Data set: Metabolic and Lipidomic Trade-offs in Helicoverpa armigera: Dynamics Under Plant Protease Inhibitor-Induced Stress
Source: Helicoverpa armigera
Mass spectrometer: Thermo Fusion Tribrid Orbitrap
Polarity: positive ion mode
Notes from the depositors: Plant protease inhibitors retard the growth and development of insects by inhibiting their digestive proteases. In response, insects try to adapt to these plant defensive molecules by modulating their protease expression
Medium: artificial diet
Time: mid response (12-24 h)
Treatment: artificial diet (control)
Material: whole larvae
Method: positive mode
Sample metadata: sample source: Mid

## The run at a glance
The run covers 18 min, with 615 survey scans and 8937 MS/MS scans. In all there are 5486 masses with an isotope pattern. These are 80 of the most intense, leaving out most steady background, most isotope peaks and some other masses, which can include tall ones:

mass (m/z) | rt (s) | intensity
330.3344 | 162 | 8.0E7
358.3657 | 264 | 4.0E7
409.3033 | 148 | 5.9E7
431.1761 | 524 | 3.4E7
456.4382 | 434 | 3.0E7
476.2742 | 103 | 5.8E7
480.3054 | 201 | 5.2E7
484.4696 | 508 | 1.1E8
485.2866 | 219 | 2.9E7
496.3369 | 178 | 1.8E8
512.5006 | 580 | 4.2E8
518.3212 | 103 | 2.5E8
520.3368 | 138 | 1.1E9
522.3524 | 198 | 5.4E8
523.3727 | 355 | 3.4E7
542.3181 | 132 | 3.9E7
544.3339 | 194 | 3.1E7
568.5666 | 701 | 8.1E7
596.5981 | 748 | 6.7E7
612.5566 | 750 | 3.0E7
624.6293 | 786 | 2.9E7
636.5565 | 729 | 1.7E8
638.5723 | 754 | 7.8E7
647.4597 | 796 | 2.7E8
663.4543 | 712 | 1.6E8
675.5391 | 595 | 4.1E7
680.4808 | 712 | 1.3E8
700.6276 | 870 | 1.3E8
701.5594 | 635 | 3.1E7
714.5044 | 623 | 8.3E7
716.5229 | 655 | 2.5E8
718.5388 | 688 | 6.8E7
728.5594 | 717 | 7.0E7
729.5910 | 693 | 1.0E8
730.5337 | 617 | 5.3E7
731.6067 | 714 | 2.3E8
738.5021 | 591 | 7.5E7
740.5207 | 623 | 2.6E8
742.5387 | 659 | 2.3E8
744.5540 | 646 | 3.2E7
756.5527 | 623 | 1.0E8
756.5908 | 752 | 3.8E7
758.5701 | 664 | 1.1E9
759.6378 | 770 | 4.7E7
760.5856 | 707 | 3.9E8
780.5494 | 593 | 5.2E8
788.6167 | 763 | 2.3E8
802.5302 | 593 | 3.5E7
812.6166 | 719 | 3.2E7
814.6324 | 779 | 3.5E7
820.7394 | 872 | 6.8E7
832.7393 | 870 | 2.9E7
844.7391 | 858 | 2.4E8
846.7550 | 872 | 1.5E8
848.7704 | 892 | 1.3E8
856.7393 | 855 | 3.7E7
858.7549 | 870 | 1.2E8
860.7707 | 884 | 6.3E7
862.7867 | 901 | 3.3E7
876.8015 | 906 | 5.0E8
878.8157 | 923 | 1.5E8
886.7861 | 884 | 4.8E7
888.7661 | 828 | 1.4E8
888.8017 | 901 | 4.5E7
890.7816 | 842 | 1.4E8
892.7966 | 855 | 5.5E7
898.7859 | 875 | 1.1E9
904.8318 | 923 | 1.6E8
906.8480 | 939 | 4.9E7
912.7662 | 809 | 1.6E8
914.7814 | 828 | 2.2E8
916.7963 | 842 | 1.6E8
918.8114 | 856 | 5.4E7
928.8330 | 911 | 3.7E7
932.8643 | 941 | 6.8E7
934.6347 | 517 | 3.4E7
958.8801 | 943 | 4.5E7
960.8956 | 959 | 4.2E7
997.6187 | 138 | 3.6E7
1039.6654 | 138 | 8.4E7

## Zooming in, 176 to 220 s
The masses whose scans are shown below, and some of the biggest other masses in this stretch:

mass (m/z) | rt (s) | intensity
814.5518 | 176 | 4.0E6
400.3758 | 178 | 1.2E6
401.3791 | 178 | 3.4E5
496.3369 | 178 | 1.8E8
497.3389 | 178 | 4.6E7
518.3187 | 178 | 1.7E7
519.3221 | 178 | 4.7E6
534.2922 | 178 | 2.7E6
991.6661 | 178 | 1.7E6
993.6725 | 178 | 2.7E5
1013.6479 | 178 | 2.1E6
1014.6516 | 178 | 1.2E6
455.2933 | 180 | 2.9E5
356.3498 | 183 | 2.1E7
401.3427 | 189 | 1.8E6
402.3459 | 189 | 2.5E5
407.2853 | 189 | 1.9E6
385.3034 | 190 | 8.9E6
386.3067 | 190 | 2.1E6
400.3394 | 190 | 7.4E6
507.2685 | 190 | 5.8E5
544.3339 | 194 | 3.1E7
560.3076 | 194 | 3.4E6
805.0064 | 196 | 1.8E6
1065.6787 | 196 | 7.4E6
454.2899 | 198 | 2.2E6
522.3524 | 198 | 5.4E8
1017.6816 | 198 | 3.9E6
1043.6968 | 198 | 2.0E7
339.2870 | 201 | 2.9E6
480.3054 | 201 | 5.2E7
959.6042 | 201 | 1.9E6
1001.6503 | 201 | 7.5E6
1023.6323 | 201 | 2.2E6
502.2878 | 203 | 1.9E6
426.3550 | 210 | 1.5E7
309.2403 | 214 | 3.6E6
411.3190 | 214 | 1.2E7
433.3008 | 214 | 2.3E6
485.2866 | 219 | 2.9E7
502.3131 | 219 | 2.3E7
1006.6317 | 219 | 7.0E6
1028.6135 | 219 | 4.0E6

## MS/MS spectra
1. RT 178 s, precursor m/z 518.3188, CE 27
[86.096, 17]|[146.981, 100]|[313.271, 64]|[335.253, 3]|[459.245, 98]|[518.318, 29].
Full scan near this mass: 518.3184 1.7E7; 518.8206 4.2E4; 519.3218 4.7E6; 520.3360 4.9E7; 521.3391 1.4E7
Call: A weak lead: LPC 16:0, C24H50NO7P, [M+Na]+.
Peak formulas, by exact mass:
- 86.096 = C5H12N+
- 146.981 = C2H5NaO4P+
- 313.271 = C19H37O3+
- 459.245 = C21H41NaO7P+ loss of C3H9N
- 518.318 = precursor

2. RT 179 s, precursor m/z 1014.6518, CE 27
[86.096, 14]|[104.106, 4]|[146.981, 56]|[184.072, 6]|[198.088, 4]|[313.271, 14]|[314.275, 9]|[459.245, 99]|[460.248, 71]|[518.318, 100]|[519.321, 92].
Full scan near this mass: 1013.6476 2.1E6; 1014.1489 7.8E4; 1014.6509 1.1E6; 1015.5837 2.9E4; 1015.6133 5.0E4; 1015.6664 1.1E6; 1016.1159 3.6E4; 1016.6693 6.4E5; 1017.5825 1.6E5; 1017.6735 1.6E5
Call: The ion is C48H100N2NaO14P2+. What was isolated is the M+1 isotope of that ion.

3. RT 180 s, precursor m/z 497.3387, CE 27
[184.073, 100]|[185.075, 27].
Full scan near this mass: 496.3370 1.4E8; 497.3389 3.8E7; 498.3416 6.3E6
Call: Ion formula probably C24H51NO7P+. What was isolated is the M+1 isotope of that ion.

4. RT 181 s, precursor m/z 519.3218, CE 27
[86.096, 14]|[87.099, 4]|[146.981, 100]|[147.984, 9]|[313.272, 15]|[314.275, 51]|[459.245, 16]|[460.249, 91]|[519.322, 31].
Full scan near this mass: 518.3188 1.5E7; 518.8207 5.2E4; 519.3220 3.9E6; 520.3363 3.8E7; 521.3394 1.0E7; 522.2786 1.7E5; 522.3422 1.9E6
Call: A weak lead: LPC 16:0, C24H50NO7P, [M+Na]+. What was isolated is the M+1 isotope of that ion.

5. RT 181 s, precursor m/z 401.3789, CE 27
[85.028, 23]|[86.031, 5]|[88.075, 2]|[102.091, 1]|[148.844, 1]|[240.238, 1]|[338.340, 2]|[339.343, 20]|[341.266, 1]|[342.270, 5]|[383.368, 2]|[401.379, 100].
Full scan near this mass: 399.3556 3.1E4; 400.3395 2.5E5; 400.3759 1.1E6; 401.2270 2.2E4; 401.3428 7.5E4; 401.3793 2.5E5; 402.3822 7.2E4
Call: Ion formula probably C24H50NO3+. What was isolated is the M+1 isotope of that ion.

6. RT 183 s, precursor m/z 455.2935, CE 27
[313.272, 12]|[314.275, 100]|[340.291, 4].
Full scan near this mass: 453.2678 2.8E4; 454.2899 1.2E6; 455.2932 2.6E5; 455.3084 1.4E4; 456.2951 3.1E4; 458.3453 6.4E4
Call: Ion formula probably C21H45NO7P+. What was isolated is the M+1 isotope of that ion.

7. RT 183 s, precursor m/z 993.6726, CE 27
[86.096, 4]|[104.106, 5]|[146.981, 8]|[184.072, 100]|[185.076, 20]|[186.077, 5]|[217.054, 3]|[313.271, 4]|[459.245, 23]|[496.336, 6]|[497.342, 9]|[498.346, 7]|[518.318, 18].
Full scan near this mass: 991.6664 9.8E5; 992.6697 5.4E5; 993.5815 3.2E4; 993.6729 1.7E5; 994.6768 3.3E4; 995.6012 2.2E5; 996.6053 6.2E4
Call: Ion formula probably C48H101N2O14P2+. What was isolated is the M+2 isotope of that ion.

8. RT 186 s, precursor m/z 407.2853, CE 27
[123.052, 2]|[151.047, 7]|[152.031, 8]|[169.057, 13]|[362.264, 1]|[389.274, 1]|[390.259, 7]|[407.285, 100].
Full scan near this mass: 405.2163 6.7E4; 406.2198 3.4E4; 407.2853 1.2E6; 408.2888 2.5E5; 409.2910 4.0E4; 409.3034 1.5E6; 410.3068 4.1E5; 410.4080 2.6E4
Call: [M+Na]+ of C21H40N2O4; probably Gln-C16:0, CCCCCCCCCCCCCCCC(=O)NC(CCC(N)=O)C(=O)O or a near isomer. Class: Carboxylic acids and derivatives.
Peak formulas, by exact mass:
- 123.052 = C4H8N2NaO+
- 151.047 = C5H8N2NaO2+
- 152.031 = C5H7NNaO3+
- 169.057 = C5H10N2NaO3+
- 362.264 = C20H37NNaO3+ loss of CH3NO
- 389.274 = C21H38N2NaO3+ loss of H2O
- 390.259 = C21H37NNaO4+ loss of NH3
- 407.285 = precursor

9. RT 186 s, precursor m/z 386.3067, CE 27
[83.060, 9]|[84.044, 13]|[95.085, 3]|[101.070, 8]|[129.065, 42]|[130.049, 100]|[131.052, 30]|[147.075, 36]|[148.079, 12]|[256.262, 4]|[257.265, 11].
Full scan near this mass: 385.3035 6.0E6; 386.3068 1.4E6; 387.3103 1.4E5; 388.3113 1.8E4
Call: Tentatively Gln-C16:0, CCCCCCCCCCCCCCCC(=O)NC(CCC(N)=O)C(=O)O or a related isomer (C21H40N2O4, [M+H]+). What was isolated is the M+1 isotope of that ion.

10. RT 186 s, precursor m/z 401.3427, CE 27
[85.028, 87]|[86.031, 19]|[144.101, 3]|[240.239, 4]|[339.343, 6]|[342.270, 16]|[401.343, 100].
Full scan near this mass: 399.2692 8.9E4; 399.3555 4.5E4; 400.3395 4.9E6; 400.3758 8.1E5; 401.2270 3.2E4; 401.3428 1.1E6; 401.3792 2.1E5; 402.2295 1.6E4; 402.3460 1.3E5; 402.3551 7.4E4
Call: Ion formula probably C23H46NO4+. Class: Fatty Acyls. What was isolated is the M+1 isotope of that ion.

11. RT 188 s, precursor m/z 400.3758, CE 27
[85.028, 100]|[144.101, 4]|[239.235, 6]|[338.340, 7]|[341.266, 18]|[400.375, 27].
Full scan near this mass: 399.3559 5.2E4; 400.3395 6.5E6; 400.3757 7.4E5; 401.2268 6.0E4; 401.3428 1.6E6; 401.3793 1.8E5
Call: Ion formula probably C24H50NO3+. This scan alone may not settle the call. The spectrum may be mixed.
Peak formulas, by exact mass:
- 85.028 = C4H5O2+
- 239.235 = C16H31O+
- 338.340 = C22H44NO+ loss of C2H6O2
- 400.375 = precursor

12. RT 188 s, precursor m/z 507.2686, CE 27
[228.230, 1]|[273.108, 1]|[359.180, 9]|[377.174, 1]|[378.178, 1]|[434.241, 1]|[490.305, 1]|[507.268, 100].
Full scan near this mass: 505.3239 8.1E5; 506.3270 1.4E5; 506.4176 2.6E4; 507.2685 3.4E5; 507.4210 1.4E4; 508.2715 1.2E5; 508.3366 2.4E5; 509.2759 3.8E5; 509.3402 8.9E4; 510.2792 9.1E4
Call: Likely CCCc1ccc(C2OC(C(O)CO)C3OC(c4ccc(CCC)cc4)OC(CCC)C3O2)cc1 (C29H40O6, [M+Na]+).
Peak formulas, by exact mass:
- 273.108 = C14H18NaO4+
- 359.180 = C19H28NaO5+
- 378.178 = C22H27NaO4+•
- 507.268 = precursor
Candidates for C29H40O6 [M+Na]+, with the chance of each:
- CCCc1ccc(C2OC(C(O)CO)C3OC(c4ccc(CCC)cc4)OC(CCC)C3O2)cc1 0.70
- something else 0.30

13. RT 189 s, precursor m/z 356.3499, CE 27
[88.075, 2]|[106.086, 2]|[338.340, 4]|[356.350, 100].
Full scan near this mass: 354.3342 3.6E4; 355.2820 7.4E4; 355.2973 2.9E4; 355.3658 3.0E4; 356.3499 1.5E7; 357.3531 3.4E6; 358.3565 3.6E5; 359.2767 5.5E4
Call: Tentatively n-oleyldiethanolamine, CCCCCCCCC=CCCCCCCCCN(CCO)CCO or a related isomer (C22H45NO2, [M+H]+).
Peak formulas, by exact mass:
- 88.075 = C4H10NO+
- 106.086 = C4H12NO2+
- 338.340 = C22H44NO+ loss of H2O
- 356.350 = precursor

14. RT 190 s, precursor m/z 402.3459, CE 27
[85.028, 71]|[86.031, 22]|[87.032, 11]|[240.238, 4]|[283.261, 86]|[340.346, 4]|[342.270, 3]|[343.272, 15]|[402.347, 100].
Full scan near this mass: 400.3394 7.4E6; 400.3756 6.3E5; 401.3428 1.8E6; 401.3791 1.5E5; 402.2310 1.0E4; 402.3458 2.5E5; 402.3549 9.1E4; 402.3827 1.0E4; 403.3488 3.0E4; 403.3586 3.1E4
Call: Ion formula probably C23H46NO4+. What was isolated is the M+2 isotope of that ion.

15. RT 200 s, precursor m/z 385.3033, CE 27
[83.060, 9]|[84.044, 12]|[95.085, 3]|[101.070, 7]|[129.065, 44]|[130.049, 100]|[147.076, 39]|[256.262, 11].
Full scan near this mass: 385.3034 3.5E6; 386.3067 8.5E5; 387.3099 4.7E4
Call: This mass peaks at the same time as that of scan 8, and the two masses fit one molecule, C21H40N2O4, as [M+Na]+ there and [M+H]+ here. Gln-C16:0, C21H40N2O4, [M+H]+, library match (level 2). SMILES CCCCCCCCCCCCCCCC(=O)NC(CCC(N)=O)C(=O)O Chain isomers are possible.
Peak formulas, by exact mass:
- 83.060 = C4H7N2+
- 84.044 = C4H6NO+
- 95.085 = C7H11+
- 101.070 = C4H9N2O+
- 129.065 = C5H9N2O2+
- 130.049 = C5H8NO3+
- 147.076 = C5H11N2O3+
- 256.262 = C16H34NO+

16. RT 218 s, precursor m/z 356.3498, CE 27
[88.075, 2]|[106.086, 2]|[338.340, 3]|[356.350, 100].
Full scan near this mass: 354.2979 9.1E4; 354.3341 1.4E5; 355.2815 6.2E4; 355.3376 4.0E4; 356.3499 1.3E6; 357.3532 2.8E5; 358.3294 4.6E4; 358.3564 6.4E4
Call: Tentatively n-oleyldiethanolamine, CCCCCCCCC=CCCCCCCCCN(CCO)CCO or a related isomer (C22H45NO2, [M+H]+).
Peak formulas, by exact mass:
- 88.075 = C4H10NO+
- 106.086 = C4H12NO2+
- 338.340 = C22H44NO+ loss of H2O
- 356.350 = precursor

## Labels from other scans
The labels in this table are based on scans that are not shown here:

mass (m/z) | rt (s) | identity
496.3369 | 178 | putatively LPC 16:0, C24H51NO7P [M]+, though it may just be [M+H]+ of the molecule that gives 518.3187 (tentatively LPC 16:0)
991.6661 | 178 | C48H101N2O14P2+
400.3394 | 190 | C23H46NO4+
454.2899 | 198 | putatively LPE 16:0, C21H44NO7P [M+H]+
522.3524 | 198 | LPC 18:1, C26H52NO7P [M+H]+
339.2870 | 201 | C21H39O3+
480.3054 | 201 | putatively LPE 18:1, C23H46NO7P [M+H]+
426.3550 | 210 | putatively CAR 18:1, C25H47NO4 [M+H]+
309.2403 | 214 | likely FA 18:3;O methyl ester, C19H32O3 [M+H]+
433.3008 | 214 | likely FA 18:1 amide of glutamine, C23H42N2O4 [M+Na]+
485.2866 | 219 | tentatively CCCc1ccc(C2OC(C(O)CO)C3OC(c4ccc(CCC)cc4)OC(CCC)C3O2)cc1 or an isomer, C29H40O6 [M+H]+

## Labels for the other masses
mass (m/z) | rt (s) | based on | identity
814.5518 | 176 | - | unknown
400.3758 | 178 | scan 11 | tentatively C24H50NO3+ (the spectrum may be mixed)
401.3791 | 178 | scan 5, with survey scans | probably an isotope peak of 400.3758
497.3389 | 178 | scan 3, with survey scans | probably an isotope peak of 496.3369
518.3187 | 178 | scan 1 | tentatively LPC 16:0, C24H50NO7P [M+Na]+
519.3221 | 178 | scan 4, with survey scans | probably an isotope peak of 518.3187
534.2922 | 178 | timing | probably [M+K]+ of the molecule that gives 518.3187 (tentatively LPC 16:0)
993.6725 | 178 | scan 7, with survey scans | probably an isotope peak of 991.6661
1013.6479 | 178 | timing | probably [2M+Na]+ of the molecule that gives 518.3187 (tentatively LPC 16:0)
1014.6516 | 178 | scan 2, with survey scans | probably an isotope peak of 1013.6479
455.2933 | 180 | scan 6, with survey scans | probably an isotope peak of 454.2899
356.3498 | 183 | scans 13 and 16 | tentatively n-oleyldiethanolamine or an isomer, C22H45NO2 [M+H]+, usually a lab contaminant
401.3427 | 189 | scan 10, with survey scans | probably an isotope peak of 400.3394
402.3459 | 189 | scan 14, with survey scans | probably an isotope peak of 400.3394
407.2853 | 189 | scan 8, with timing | probably [M+Na]+ of the molecule that gives 385.3034 (putatively Gln-C16:0 or an isomer)
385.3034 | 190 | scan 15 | putatively Gln-C16:0 or an isomer, C21H40N2O4 [M+H]+
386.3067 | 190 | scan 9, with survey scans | probably an isotope peak of 385.3034
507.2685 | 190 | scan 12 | likely CCCc1ccc(C2OC(C(O)CO)C3OC(c4ccc(CCC)cc4)OC(CCC)C3O2)cc1, C29H40O6 [M+Na]+
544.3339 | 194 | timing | probably [M+Na]+ of the molecule that gives 522.3524 (LPC 18:1)
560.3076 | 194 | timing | probably [M+K]+ of the molecule that gives 522.3524 (LPC 18:1)
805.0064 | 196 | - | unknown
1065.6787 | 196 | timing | probably [2M+Na]+ of the molecule that gives 522.3524 (LPC 18:1)
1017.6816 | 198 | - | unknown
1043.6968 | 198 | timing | probably [2M+H]+ of the molecule that gives 522.3524 (LPC 18:1)
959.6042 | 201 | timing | probably [2M+H]+ of the molecule that gives 480.3054 (putatively LPE 18:1)
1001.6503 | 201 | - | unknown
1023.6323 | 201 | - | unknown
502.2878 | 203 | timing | probably [M+Na]+ of the molecule that gives 480.3054 (putatively LPE 18:1)
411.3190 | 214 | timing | probably [M+H]+ of the molecule that gives 433.3008 (likely FA 18:1 amide of glutamine)
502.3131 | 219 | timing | probably [M+NH4]+ of the molecule that gives 485.2866 (C29H40O6)
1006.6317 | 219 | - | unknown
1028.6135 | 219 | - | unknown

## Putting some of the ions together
- At 178 s, 3 masses probably come from one molecule, tentatively LPC 16:0 (C24H50NO7P): 518.3187 [M+Na]+, 534.2922 [M+K]+ and 1013.6479 [2M+Na]+.
- At 190 s, 2 masses probably come from one molecule, putatively Gln-C16:0 or an isomer (C21H40N2O4): 385.3034 [M+H]+ and 407.2853 [M+Na]+.
- At 198 s, 5 masses probably come from one molecule, LPC 18:1 (C26H52NO7P): 522.3524 [M+H]+, 544.3339 [M+Na]+, 560.3076 [M+K]+, 1043.6968 [2M+H]+ and 1065.6787 [2M+Na]+.
- At 201 s, 3 masses probably come from one molecule, putatively LPE 18:1 (C23H46NO7P): 480.3054 [M+H]+, 502.2878 [M+Na]+ and 959.6042 [2M+H]+.
- At 214 s, 2 masses probably come from one molecule, likely FA 18:1 amide of glutamine (C23H42N2O4): 433.3008 [M+Na]+ and 411.3190 [M+H]+.
- At 219 s, 2 masses probably come from one molecule, tentatively CCCc1ccc(C2OC(C(O)CO)C3OC(c4ccc(CCC)cc4)OC(CCC)C3O2)cc1 or an isomer (C29H40O6): 485.2866 [M+H]+ and 502.3131 [M+NH4]+.